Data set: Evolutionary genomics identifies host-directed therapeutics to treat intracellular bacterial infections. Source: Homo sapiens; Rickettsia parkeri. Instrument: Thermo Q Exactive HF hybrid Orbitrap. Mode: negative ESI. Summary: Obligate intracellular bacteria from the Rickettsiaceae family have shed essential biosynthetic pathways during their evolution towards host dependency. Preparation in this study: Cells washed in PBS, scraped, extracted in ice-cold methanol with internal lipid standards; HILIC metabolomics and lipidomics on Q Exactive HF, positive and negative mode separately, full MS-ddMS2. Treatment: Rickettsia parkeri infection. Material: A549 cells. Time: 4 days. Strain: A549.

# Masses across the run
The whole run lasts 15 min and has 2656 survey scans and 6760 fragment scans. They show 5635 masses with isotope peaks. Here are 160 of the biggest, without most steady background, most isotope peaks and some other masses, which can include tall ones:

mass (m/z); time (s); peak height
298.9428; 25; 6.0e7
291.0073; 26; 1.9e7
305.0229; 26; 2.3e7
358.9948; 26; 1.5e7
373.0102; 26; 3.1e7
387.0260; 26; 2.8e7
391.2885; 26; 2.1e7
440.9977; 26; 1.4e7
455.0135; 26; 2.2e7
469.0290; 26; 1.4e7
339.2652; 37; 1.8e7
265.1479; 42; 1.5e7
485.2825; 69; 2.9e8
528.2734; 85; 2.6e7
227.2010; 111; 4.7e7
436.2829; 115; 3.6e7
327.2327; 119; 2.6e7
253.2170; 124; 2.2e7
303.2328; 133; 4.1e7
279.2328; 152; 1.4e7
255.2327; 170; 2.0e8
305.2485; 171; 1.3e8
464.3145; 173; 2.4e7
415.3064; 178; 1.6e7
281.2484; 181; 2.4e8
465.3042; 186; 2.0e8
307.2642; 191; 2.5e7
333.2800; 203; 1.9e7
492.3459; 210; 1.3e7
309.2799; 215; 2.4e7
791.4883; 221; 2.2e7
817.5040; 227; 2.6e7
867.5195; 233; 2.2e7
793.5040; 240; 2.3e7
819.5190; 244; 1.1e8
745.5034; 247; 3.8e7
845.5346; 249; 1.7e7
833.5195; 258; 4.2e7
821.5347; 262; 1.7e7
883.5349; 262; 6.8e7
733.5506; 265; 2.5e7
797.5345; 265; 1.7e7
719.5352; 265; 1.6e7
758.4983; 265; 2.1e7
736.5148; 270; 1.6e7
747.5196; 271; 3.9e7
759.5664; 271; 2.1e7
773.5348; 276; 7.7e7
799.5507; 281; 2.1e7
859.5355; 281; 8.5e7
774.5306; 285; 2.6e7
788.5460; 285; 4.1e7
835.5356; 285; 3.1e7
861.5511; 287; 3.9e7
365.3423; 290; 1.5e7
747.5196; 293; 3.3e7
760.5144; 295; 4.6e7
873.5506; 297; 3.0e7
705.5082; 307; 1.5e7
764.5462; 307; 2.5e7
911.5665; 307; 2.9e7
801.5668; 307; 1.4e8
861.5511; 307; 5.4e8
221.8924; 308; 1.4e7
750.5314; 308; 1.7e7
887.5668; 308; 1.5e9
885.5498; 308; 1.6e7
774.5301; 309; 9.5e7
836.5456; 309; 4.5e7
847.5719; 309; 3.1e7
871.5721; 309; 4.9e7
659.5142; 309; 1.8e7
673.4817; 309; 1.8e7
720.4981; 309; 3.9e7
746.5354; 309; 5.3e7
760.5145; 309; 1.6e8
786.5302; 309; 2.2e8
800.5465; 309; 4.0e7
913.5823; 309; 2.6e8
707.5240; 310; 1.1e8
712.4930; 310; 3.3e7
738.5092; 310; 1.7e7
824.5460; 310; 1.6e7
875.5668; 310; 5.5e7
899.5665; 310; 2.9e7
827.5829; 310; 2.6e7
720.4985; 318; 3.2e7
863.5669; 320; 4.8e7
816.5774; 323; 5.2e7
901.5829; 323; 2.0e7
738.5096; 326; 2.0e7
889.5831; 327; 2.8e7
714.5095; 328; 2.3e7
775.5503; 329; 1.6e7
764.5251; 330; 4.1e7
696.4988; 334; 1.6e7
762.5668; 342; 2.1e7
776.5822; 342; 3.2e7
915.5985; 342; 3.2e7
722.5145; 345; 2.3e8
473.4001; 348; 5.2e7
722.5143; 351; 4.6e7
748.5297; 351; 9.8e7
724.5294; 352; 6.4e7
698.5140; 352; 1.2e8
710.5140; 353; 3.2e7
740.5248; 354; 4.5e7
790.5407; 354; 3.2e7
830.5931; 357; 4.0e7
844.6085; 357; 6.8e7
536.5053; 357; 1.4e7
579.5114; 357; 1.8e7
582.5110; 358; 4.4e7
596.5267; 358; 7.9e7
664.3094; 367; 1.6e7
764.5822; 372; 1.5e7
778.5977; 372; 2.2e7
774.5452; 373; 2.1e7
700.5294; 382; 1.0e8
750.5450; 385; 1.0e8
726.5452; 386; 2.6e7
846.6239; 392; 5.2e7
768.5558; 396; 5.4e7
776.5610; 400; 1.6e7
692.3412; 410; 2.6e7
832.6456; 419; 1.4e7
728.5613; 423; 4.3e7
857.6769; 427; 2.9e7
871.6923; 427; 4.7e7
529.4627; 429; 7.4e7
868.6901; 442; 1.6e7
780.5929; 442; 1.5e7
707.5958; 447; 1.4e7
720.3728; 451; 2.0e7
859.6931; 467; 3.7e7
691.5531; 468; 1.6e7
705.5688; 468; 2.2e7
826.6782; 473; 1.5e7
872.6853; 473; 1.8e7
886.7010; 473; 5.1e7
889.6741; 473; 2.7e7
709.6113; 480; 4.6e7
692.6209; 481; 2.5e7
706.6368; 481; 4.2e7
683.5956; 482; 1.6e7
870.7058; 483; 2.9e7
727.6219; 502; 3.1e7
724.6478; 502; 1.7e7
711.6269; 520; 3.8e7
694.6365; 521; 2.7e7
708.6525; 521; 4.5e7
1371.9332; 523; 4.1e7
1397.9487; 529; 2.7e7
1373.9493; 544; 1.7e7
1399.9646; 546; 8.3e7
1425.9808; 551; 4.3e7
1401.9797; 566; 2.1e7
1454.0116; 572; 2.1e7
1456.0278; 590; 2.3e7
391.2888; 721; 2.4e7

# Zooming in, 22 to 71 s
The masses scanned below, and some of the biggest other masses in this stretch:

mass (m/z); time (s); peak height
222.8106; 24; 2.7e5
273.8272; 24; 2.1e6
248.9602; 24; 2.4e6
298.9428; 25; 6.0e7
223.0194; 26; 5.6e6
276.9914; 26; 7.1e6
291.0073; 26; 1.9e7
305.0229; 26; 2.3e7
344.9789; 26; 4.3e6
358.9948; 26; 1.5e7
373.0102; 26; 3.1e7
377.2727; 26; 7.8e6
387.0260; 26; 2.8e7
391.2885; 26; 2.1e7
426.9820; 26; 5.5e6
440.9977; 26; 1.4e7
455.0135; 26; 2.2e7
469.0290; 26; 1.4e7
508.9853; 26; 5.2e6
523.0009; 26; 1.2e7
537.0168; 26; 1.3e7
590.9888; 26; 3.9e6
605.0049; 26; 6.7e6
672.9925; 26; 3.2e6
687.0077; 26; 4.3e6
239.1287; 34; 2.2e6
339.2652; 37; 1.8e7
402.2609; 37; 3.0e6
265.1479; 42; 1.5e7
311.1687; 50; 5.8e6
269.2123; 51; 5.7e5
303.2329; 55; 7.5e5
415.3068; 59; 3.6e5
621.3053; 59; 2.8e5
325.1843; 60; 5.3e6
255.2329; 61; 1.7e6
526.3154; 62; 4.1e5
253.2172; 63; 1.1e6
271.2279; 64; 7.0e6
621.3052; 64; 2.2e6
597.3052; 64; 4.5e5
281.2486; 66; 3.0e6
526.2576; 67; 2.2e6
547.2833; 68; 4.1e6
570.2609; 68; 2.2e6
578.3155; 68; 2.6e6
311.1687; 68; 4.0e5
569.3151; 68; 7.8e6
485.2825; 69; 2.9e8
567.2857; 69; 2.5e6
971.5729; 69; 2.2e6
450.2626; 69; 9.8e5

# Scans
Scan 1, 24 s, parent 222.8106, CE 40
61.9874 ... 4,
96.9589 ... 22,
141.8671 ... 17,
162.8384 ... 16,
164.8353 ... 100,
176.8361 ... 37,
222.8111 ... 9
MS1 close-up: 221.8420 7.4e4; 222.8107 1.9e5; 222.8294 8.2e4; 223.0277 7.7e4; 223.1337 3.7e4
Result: Likely inorganic or metal-containing ion. The spectrum may be mixed.

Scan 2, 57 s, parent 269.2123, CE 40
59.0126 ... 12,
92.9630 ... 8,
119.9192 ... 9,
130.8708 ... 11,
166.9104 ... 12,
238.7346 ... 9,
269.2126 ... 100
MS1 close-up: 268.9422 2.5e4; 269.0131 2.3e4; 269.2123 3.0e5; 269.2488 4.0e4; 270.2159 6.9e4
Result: Best ion formula, uncertain: C16H29O3-. A better scan would help confirm this.

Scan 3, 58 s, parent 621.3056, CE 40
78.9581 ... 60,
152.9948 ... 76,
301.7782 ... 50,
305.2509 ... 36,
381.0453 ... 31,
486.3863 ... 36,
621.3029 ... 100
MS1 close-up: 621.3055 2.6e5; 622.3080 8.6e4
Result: Ion C29H50O12P-, likely [M-H]- of C29H51O12P; structure open.

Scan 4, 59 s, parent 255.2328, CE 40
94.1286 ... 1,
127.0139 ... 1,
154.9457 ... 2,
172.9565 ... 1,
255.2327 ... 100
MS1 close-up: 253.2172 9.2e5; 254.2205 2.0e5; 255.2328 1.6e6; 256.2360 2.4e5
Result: Best ion formula, uncertain: C16H31O2-.

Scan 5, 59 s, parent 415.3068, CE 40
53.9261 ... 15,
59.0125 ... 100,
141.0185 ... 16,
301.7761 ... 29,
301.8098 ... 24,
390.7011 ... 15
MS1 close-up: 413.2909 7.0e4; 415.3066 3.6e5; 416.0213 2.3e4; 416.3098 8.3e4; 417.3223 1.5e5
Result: Best ion formula, uncertain: C23H43O6-. A better scan would help confirm this.

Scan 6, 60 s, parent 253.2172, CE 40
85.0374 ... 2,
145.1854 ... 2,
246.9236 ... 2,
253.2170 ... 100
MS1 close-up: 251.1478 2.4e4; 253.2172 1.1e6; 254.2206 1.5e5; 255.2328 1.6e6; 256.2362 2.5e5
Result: Best ion formula, uncertain: C16H29O2-. Possibly formed in the source.

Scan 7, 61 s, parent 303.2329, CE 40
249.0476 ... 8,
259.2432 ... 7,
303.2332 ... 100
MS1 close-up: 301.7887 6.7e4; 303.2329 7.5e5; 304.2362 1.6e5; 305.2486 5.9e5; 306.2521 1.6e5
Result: The ion is C20H31O2-. A better scan would help confirm this.

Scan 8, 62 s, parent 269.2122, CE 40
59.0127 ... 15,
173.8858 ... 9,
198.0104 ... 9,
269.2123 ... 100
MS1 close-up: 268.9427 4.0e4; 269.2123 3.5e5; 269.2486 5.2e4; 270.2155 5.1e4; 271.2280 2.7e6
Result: Best ion formula, uncertain: C16H29O3-. A better scan would help confirm this.

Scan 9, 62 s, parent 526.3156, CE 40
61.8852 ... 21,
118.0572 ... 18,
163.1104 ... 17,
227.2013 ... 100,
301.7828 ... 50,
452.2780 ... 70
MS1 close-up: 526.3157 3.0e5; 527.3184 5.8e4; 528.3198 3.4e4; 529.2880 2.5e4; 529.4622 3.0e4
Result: Fragment formulas: 452.2780 C21H43NO7P-, 227.2013 C14H27O2-. Best ion formula, uncertain: C24H49NO9P-. Likely class: Glycerophospholipids.

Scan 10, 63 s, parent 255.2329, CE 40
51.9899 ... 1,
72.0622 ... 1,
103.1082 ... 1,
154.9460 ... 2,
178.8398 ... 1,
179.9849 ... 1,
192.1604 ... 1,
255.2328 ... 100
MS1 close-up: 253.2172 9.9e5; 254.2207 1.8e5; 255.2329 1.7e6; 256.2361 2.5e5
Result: Best ion formula, uncertain: C16H31O2-. A better scan would help confirm this.

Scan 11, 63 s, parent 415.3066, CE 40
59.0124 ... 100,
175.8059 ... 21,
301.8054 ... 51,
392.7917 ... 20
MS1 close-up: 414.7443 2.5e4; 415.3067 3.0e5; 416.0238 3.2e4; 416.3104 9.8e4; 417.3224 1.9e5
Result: Best ion formula, uncertain: C23H43O6-.

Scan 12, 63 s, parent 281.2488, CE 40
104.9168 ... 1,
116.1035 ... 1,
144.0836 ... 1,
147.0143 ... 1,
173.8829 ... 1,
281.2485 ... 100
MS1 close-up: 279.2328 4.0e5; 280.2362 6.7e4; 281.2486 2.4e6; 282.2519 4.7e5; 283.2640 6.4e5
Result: The ion is C18H33O2-.

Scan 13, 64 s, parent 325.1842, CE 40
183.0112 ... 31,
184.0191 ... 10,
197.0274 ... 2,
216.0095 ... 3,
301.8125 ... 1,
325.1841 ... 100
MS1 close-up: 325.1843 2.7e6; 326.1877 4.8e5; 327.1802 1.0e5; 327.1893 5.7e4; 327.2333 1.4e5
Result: Fragments: 197.0274 C9H9O3S-, 183.0112 C8H7O3S-. [M-H]- of C18H30O3S; a weak lead is 4-dodecan-6-ylbenzenesulfonic acid, CCCCCCC(CCCCC)c1ccc(S(=O)(=O)O)cc1 or something close to it. Likely class: Benzene and substituted derivatives.

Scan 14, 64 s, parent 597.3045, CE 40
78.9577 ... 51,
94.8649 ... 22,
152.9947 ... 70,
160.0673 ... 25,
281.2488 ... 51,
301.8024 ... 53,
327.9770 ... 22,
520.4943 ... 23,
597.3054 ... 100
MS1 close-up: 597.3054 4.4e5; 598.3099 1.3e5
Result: Peaks explained: 281.2488 C18H33O2-, 152.9947 C3H6O5P-. Likely the lipid LPI 18:1 (C27H51O12P, [M-H]-).

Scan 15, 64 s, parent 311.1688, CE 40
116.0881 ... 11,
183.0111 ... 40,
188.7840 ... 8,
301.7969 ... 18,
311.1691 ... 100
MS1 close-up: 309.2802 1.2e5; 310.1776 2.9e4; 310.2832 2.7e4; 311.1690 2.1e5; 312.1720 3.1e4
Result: Best ion formula, uncertain: C17H27O3S-.

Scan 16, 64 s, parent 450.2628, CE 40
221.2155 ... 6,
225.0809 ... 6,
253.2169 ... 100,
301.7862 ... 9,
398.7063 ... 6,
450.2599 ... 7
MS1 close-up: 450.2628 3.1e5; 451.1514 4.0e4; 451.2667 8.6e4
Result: Likely the lipid LPE 16:1 (C21H42NO7P, [M-H]-).

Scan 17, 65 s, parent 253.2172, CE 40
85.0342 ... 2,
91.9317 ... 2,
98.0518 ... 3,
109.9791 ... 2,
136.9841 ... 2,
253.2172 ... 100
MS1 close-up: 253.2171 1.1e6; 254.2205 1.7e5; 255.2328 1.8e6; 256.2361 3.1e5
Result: Best ion formula, uncertain: C16H29O2-. A better scan would help confirm this.

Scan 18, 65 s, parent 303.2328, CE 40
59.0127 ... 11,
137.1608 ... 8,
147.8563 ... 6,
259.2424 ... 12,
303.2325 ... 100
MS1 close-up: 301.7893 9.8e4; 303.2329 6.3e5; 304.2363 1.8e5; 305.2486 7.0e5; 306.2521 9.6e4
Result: Ion C20H31O2-, likely [M-H]- of C20H32O2; structure open.

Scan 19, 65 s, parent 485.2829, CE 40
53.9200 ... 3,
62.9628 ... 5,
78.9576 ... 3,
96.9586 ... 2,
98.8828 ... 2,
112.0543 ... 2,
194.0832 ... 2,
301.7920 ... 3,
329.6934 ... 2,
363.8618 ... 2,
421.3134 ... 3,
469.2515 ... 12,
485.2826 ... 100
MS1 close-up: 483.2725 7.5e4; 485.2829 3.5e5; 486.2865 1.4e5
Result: Best ion formula, uncertain: C29H42O4P-. A better scan would help confirm this.

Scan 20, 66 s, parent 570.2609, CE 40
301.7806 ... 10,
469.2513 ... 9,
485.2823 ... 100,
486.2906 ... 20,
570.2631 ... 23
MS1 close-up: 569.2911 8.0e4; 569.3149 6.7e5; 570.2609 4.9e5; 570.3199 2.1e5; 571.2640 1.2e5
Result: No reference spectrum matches. Tentative formulas, best first: C31H38F2N3O3S-, score 0.40; C34H37FN3O2S-, score 0.40.

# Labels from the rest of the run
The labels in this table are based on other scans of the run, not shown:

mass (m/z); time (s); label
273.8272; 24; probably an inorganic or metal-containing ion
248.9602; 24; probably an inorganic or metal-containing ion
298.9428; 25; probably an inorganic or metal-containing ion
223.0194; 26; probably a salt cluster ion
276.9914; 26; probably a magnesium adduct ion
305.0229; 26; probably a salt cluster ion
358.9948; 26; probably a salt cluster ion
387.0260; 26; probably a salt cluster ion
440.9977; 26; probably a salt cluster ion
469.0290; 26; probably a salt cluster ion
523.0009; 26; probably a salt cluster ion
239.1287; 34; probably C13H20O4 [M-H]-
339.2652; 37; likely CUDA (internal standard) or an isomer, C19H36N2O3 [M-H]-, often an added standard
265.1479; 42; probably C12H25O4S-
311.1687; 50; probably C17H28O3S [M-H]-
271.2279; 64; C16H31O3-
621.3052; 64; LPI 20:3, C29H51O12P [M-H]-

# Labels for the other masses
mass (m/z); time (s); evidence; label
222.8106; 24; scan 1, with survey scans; probably an isotope peak of 220.8138
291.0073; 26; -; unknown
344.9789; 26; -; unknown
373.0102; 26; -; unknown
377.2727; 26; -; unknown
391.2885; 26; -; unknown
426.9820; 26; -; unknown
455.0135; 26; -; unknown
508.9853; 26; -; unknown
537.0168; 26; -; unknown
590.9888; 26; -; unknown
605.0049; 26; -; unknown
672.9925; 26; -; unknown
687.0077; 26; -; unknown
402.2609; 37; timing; probably [M+NO3]- of the molecule that gives 339.2652 (likely CUDA (internal standard) or an isomer), often an added standard
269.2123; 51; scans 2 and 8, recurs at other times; tentatively C16H29O3- (perhaps background, or a peak's tail)
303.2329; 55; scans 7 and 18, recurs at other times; probably C20H32O2 [M-H]- (perhaps background, or a peak's tail)
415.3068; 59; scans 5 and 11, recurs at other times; tentatively C23H43O6- (perhaps background, or a peak's tail)
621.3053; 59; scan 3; probably C29H51O12P [M-H]-
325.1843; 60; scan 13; tentatively 4-dodecan-6-ylbenzenesulfonic acid or an isomer, C18H30O3S [M-H]-, usually a lab contaminant
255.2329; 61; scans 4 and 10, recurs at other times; tentatively C16H31O2- (perhaps background, or a peak's tail)
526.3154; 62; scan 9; tentatively C24H49NO9P-
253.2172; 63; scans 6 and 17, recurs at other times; tentatively C16H29O2- (perhaps background, or a peak's tail)
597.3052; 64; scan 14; likely LPI 18:1, C27H51O12P [M-H]-
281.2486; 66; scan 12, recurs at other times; probably C18H33O2- (perhaps background, or a peak's tail)
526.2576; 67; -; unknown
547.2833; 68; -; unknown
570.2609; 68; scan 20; unknown
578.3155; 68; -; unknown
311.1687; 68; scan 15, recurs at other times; tentatively C17H27O3S- (perhaps background, or a peak's tail)
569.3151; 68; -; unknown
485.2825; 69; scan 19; tentatively C29H42O4P-, which with 567.2857 and 971.5729 fits [M-H]- of C29H43O4P
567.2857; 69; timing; probably [M-H+CH3COONa]- of the molecule that gives 485.2825 (tentatively C29H43O4P)
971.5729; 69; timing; probably [2M-H]- of the molecule that gives 485.2825 (tentatively C29H43O4P)
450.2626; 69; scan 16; likely LPE 16:1, C21H42NO7P [M-H]-

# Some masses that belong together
- At 37 s, 2 masses probably come from one molecule, likely CUDA (internal standard) or an isomer (C19H36N2O3), often an added standard: 339.2652 [M-H]- and 402.2609 [M+NO3]-.
- At 69 s, 3 masses probably come from one molecule, C29H43O4P: 485.2825 [M-H]-, 567.2857 [M-H+CH3COONa]- and 971.5729 [2M-H]-.